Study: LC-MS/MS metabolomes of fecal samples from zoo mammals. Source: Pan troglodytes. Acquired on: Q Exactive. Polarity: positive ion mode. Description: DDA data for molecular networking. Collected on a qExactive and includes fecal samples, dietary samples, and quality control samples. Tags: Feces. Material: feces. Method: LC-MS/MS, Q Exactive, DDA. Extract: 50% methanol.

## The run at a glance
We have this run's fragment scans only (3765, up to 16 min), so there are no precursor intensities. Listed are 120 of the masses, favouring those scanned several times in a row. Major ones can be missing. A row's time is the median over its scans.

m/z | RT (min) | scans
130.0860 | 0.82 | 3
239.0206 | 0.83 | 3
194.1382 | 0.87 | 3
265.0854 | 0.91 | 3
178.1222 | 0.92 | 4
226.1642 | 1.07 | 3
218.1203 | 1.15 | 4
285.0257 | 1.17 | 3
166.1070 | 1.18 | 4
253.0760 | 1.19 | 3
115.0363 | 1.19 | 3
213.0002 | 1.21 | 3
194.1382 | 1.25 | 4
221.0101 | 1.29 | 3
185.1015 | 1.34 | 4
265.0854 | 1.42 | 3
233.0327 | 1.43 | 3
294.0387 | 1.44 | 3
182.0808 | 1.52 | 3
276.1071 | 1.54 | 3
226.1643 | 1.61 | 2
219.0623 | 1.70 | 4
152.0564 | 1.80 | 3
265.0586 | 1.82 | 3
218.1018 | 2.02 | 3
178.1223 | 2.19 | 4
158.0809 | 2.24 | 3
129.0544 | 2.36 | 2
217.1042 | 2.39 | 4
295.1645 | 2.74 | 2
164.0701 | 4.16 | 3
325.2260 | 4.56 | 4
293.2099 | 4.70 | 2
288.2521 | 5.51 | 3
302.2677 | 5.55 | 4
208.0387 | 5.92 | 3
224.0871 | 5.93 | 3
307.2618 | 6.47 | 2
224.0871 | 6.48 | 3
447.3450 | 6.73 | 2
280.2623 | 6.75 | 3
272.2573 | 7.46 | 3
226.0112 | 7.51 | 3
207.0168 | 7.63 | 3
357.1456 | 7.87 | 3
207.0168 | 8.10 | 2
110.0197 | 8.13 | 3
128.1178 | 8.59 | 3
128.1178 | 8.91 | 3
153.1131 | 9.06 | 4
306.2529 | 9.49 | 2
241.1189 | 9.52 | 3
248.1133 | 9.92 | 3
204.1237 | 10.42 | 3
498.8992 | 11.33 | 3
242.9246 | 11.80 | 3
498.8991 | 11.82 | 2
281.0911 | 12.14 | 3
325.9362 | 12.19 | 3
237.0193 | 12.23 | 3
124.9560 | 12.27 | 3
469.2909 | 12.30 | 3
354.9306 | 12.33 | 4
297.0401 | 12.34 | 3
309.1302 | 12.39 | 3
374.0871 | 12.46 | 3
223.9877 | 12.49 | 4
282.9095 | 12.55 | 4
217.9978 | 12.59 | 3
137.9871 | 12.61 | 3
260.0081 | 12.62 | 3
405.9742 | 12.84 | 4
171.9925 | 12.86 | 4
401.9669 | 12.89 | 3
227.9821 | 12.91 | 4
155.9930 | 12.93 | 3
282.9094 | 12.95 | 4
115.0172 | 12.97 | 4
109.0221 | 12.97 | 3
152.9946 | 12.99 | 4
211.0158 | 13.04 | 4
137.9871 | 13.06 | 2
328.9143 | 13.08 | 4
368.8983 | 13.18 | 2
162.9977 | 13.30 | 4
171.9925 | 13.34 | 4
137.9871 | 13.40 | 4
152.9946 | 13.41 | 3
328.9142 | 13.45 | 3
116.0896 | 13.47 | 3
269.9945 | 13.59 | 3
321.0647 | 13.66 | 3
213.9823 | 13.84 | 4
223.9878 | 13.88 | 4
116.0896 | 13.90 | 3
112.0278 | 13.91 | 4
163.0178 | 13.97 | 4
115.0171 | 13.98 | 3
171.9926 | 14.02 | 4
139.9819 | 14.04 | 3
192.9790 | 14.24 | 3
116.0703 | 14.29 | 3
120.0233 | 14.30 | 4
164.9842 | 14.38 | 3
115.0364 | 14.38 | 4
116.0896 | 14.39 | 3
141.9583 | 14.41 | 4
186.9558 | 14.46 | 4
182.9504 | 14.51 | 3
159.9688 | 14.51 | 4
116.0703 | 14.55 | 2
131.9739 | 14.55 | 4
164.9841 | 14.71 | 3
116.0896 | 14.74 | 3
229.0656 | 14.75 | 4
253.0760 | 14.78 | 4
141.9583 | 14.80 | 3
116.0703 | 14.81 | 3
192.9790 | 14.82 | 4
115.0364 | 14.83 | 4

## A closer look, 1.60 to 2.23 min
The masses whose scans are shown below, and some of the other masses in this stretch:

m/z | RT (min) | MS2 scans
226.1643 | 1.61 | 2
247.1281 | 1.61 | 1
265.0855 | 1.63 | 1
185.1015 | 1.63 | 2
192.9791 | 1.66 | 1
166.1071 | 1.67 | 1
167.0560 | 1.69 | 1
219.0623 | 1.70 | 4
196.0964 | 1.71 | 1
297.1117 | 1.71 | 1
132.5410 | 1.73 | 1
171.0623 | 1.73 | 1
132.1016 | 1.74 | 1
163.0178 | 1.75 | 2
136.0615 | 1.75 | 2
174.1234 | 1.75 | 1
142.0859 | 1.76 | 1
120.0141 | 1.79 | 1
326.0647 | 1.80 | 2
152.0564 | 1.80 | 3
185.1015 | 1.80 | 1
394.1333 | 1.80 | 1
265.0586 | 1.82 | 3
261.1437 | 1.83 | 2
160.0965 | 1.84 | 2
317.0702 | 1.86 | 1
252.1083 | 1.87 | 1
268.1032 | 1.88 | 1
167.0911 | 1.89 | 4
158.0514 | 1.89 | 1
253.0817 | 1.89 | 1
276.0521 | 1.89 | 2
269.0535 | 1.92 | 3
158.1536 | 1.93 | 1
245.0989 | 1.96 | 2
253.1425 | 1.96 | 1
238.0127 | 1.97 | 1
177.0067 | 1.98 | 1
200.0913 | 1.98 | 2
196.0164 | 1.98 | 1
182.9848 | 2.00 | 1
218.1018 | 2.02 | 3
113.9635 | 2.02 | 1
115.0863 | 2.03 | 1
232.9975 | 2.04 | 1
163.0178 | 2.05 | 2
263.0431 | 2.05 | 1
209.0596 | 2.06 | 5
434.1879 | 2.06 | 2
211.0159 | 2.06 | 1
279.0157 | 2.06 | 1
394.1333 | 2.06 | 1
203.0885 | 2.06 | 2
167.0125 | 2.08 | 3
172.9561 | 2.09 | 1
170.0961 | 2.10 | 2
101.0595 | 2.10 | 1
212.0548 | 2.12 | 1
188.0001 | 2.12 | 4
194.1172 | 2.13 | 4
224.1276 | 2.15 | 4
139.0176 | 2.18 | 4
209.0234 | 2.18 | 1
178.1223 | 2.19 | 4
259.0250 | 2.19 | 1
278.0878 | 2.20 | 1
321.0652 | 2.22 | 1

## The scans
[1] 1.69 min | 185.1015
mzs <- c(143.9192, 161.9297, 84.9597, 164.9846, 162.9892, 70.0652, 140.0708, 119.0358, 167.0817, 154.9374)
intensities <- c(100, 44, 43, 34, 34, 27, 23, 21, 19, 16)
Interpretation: Fragments with one fitting formula: 70.0652 C4H8N+.

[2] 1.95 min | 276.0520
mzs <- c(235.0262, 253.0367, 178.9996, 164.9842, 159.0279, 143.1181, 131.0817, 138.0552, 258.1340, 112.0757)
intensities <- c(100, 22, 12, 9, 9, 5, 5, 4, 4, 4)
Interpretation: Likely metal adduct ion.

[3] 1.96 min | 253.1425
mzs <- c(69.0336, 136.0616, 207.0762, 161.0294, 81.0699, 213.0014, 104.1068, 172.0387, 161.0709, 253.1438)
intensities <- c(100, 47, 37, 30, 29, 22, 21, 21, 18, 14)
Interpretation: Tentative composition C14H21O4+. The call may need more than this one scan.

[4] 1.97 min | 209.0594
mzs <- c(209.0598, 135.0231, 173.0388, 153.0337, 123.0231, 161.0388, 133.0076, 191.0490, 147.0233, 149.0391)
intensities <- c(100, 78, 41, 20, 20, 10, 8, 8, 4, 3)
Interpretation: Losses from the precursor: 2 H2O to 173.0388. Formula candidates: C14H9O2+, score 0.82.

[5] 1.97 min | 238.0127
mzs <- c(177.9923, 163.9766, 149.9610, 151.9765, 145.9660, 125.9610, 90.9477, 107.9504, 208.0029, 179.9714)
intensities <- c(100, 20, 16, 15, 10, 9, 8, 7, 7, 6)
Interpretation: Likely inorganic or metal-containing ion.

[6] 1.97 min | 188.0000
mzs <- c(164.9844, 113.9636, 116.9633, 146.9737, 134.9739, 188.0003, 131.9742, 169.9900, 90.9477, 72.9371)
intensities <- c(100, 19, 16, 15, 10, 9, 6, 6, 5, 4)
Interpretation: Likely inorganic or metal-containing ion.

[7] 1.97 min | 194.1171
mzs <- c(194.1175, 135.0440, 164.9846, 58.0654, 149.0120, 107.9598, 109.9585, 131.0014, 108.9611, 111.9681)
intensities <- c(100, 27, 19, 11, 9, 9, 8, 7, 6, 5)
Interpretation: Tentative composition C11H16NO2+.

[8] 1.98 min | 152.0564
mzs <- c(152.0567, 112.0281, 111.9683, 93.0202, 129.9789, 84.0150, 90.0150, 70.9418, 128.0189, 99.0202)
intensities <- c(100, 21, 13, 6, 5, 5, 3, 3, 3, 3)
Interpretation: Likely inorganic or metal-containing ion. A better scan would help confirm this.

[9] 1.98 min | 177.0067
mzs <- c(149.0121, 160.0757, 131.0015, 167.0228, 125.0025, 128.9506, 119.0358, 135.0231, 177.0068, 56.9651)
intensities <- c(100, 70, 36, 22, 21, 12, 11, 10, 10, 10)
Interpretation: Probably not a sample metabolite as such: calcium adduct ion, CaC5H8NO2Na+.

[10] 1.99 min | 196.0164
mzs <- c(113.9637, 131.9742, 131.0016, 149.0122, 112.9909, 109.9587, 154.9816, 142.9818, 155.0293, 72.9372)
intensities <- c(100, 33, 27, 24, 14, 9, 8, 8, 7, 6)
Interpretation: Likely inorganic or metal-containing ion.

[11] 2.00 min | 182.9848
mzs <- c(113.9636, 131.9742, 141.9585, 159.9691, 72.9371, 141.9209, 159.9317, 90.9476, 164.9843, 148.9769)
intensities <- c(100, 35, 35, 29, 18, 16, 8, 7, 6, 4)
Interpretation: Likely inorganic or metal-containing ion.

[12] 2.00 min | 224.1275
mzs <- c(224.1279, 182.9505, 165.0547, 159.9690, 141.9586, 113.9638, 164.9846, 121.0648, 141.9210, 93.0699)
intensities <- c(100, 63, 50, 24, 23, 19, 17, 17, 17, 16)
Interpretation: Tentative composition C12H18NO3+. The call may need more than this one scan.

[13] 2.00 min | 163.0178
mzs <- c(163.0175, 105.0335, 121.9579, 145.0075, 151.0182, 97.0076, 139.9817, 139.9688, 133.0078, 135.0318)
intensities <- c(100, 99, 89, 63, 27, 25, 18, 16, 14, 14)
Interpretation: Tentative composition C12H3O+. May be an in-source fragment.

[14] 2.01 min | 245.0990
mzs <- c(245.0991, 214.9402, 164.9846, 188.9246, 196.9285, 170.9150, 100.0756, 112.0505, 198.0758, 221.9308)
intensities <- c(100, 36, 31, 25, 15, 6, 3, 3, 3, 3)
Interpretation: Fragments with one fitting formula: 112.0505 C4H6N3O+, 100.0756 C5H10NO+.

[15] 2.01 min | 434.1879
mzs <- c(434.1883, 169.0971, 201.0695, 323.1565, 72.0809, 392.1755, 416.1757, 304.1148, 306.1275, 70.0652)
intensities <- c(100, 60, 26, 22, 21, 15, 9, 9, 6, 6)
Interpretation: Tentative composition C17H32N5O4S2+.
Peaks: 434.1883 C17H32N5O4S2+ (precursor) | 323.1565 C12H27N4O2S2+ | 306.1275 C15H20N3O2S+ | 304.1148 C12H22N3O2S2+ | 169.0971 C8H13N2O2+ | 72.0809 C4H10N+ | 70.0652 C4H8N+

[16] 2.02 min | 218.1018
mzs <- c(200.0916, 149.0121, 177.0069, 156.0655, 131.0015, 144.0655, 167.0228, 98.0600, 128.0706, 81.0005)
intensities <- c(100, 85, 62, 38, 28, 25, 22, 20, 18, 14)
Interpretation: C9H16NO5+; most likely C9H15NO5 as [M+H]+. No structure assigned.

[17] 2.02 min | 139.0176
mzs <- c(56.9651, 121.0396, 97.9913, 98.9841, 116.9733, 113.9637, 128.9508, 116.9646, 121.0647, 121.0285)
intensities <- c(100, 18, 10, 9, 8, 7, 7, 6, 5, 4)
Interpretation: Probably not a sample metabolite as such: calcium adduct ion, CaC4H7N2O+.

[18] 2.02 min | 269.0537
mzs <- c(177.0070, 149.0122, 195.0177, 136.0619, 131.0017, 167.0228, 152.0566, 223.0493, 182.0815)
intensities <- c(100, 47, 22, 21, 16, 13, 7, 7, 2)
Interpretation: Likely metal adduct ion. A better scan would help confirm this.

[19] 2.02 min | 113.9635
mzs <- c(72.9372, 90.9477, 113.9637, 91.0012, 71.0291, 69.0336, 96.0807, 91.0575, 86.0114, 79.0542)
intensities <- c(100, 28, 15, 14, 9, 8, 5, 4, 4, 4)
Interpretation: Probably not a sample metabolite as such: iron adduct ion, FeC2H4NO+.

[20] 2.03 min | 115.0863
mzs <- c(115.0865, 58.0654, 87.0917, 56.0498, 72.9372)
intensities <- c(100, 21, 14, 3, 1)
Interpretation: [M+H]+ of C5H10N2O; best candidate, uncertain: 1,3-Dimethyl-2-imidazolidinone, CN1CCN(C)C1=O.
Ranked candidates for C5H10N2O [M+H]+: 1,3-Dimethyl-2-imidazolidinone, CN1CCN(C)C1=O, p=68% | 1-methylpiperazin-2-one, CN1CCNCC1=O, p=7% | something else, p=25%
Peaks: 115.0865 C5H11N2O+ (precursor) | 87.0917 C4H11N2+ loss of CO | 58.0654 C3H8N+ loss of C2H3NO | 56.0498 C3H6N+ loss of C2H5NO

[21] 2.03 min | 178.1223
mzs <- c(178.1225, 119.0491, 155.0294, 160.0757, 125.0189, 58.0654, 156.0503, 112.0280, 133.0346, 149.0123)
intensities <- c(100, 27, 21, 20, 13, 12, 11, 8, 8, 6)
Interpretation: Tentative composition C11H16NO+.

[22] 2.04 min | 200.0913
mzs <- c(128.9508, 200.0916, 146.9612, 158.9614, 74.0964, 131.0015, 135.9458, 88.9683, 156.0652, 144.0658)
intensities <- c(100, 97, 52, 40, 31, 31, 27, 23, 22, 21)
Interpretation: Composition C9H14NO4+; not identified further. A better scan would help confirm this. Some main peaks are unassigned, so the spectrum may be mixed.

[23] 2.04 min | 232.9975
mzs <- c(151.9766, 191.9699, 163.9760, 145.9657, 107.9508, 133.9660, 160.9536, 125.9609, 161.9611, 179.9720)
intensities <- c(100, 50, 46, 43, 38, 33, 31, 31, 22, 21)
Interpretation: Likely inorganic or metal-containing ion.

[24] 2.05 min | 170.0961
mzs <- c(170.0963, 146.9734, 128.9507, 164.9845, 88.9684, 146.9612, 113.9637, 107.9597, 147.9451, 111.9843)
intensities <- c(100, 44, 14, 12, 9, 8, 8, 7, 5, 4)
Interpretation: Likely inorganic or metal-containing ion.

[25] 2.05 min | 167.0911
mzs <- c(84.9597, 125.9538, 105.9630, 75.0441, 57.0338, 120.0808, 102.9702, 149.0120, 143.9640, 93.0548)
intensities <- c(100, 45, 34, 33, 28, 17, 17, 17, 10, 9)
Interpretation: Fragments with one fitting formula: 93.0548 C3H9O3+, 75.0441 C3H7O2+.

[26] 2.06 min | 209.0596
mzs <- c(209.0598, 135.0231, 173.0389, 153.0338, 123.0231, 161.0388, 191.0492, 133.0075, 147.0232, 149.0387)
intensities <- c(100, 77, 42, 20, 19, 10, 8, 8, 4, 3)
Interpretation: Losses from the precursor: H2O to 191.0492, 2 H2O to 173.0389.

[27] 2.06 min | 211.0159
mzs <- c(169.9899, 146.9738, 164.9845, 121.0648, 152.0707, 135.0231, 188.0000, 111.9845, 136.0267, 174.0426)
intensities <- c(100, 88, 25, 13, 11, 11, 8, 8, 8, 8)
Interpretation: Unassigned.

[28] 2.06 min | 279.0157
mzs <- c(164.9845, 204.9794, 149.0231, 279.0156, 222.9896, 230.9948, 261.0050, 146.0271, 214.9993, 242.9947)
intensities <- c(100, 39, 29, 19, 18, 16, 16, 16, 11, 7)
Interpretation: Losses from the precursor: H2O to 261.0050. Formula candidates: C11H8N2O5P+, score 0.09.

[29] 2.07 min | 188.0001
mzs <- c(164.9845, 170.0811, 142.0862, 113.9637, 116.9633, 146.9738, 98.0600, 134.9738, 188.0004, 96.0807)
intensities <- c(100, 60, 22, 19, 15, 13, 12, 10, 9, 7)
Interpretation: Likely inorganic or metal-containing ion.

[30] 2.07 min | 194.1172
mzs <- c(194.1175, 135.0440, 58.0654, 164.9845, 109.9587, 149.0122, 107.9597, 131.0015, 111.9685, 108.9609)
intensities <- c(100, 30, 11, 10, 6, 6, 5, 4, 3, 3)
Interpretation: Tentative composition C11H16NO2+.
Peaks: 194.1175 C11H16NO2+ (precursor) | 135.0440 C8H7O2+ loss of C3H9N | 58.0654 C3H8N+

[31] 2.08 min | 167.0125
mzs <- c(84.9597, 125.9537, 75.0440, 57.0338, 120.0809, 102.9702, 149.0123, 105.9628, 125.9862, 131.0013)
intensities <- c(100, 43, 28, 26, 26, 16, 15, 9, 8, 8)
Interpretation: Probably not a sample metabolite as such: calcium adduct ion, CaC5H7N2O2+. A better scan would help confirm this.

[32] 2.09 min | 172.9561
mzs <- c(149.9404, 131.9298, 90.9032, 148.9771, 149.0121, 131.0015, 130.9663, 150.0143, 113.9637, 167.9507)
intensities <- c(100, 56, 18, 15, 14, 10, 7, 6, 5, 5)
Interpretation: Likely inorganic or metal-containing ion.

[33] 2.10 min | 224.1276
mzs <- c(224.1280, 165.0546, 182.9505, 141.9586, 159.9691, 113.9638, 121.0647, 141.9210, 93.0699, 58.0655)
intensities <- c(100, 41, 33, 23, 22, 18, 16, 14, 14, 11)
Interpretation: Tentative composition C12H18NO3+. A better scan would help confirm this.

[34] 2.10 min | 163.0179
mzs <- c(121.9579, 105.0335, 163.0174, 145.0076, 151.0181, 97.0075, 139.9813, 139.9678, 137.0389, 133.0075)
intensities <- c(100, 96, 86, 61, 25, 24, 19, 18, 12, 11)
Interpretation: Losses from the precursor: H2O to 145.0076, CH2O to 133.0075.

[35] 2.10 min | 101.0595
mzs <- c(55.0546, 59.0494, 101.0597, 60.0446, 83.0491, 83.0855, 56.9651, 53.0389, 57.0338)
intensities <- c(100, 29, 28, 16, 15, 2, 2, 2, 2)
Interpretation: [M+H]+ of C5H8O2; best candidate, uncertain: 5-valerolactone, O=C1CCCCO1. Likely class: Lactones.
Ranked candidates for C5H8O2 [M+H]+: 5-valerolactone, O=C1CCCCO1, p=63% | Gamma-Valerolactone, CC1CCC(=O)O1, p=5% | something else, p=32%
Peaks: 101.0597 C5H9O2+ (precursor) | 83.0491 C5H7O+ loss of H2O | 59.0494 C3H7O+ loss of C2H2O | 55.0546 C4H7+ loss of CH2O2

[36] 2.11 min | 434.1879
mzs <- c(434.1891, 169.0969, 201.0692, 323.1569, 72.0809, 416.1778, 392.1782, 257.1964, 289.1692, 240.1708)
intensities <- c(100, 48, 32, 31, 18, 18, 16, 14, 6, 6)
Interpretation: C17H32N5O4S2+; most likely C17H31N5O4S2 as [M+H]+. No structure assigned. A better scan would help confirm this.
Peaks: 434.1891 C17H32N5O4S2+ (precursor) | 416.1778 C17H30N5O3S2+ loss of H2O | 392.1782 C15H30N5O3S2+ loss of C2H2O | 323.1569 C12H27N4O2S2+ | 289.1692 C12H25N4O2S+ | 257.1964 C12H25N4O2+ | 240.1708 C12H22N3O2+ | 169.0969 C8H13N2O2+ | 72.0809 C4H10N+

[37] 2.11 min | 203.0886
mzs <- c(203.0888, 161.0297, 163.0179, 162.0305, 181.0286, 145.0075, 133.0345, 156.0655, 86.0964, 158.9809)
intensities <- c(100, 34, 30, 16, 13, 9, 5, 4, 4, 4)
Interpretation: Fragments with one fitting formula: 156.0655 C7H10NO3+.

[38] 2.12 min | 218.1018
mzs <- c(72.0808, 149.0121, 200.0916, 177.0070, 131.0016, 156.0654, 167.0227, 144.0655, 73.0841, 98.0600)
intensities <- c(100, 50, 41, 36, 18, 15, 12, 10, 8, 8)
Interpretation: C9H16NO5+; most likely C9H15NO5 as [M+H]+. No structure assigned.
Peaks: 200.0916 C9H14NO4+ loss of H2O | 156.0654 C7H10NO3+ loss of C2H6O2 | 144.0655 C6H10NO3+ loss of C3H6O2 | 98.0600 C5H8NO+ | 72.0808 C4H10N+

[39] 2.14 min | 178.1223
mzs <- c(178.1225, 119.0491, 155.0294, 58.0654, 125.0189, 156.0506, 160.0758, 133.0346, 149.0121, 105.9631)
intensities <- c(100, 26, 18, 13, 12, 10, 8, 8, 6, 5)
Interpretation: Tentative composition C11H16NO+.

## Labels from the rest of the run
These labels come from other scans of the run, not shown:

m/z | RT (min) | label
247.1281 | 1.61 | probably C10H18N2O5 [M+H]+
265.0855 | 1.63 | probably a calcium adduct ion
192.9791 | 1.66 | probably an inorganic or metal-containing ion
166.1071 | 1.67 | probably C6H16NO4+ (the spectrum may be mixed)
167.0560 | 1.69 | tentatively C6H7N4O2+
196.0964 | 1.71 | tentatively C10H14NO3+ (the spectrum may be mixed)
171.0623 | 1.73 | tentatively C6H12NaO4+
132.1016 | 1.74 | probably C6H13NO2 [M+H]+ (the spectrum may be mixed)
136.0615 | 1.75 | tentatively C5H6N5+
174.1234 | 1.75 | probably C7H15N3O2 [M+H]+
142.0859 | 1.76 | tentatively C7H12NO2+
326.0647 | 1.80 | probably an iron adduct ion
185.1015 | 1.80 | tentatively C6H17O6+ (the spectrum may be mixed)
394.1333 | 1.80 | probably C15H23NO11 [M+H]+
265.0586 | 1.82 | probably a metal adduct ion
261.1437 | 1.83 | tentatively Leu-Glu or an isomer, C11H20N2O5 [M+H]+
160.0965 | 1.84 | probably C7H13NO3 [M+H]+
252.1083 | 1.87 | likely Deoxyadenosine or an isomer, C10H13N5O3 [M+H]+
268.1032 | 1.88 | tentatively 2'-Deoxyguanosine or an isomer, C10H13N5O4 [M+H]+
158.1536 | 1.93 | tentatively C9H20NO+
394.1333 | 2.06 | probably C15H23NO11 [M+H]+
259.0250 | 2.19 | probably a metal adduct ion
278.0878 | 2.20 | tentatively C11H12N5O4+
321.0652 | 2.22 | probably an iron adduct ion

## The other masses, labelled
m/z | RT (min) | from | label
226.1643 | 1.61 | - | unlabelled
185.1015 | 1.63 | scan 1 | unlabelled
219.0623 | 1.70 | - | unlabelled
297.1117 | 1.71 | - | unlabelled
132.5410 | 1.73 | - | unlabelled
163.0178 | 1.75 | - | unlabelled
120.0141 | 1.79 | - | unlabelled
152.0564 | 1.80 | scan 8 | probably an inorganic or metal-containing ion
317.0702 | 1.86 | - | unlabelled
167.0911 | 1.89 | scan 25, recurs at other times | unlabelled (perhaps background, or a peak's tail)
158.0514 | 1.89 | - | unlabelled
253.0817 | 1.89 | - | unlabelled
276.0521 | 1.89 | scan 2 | probably a metal adduct ion
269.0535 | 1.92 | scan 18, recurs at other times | probably a metal adduct ion (perhaps background, or a peak's tail)
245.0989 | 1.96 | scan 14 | unlabelled
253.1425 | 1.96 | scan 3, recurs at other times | tentatively C14H21O4+ (perhaps background, or a peak's tail)
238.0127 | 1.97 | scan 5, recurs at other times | probably an inorganic or metal-containing ion (perhaps background, or a peak's tail)
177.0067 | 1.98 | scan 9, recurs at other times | probably a calcium adduct ion (perhaps background, or a peak's tail)
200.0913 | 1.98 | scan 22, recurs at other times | probably C9H14NO4+ (the spectrum may be mixed) (perhaps background, or a peak's tail)
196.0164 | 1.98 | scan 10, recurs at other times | probably an inorganic or metal-containing ion (perhaps background, or a peak's tail)
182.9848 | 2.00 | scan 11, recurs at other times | probably an inorganic or metal-containing ion (perhaps background, or a peak's tail)
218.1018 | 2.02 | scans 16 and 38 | probably C9H15NO5 [M+H]+
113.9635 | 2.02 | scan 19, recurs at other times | probably an iron adduct ion (perhaps background, or a peak's tail)
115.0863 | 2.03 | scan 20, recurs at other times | tentatively 1,3-Dimethyl-2-imidazolidinone, C5H10N2O [M+H]+ (perhaps background, or a peak's tail)
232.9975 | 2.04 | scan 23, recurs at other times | probably an inorganic or metal-containing ion (perhaps background, or a peak's tail)
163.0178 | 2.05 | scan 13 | tentatively C12H3O+
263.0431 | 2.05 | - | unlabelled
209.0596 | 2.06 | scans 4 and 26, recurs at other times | unlabelled (perhaps background, or a peak's tail)
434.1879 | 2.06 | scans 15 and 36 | probably C17H31N5O4S2 [M+H]+
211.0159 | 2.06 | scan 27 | unlabelled
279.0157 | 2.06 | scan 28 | unlabelled
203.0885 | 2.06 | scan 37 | unlabelled
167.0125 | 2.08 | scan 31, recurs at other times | probably a calcium adduct ion (perhaps background, or a peak's tail)
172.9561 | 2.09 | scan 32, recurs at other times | probably an inorganic or metal-containing ion (perhaps background, or a peak's tail)
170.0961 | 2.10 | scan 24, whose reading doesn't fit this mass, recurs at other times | unlabelled (perhaps background, or a peak's tail)
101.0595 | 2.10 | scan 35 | tentatively 5-valerolactone, C5H8O2 [M+H]+
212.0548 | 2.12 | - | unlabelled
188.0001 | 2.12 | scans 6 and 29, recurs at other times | probably an inorganic or metal-containing ion (perhaps background, or a peak's tail)
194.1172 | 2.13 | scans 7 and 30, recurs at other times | tentatively C11H16NO2+ (perhaps background, or a peak's tail)
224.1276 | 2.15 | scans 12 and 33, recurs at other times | tentatively C12H18NO3+ (perhaps background, or a peak's tail)
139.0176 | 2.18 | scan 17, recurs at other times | probably a calcium adduct ion (perhaps background, or a peak's tail)
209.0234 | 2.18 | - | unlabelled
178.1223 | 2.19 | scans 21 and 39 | tentatively C11H16NO+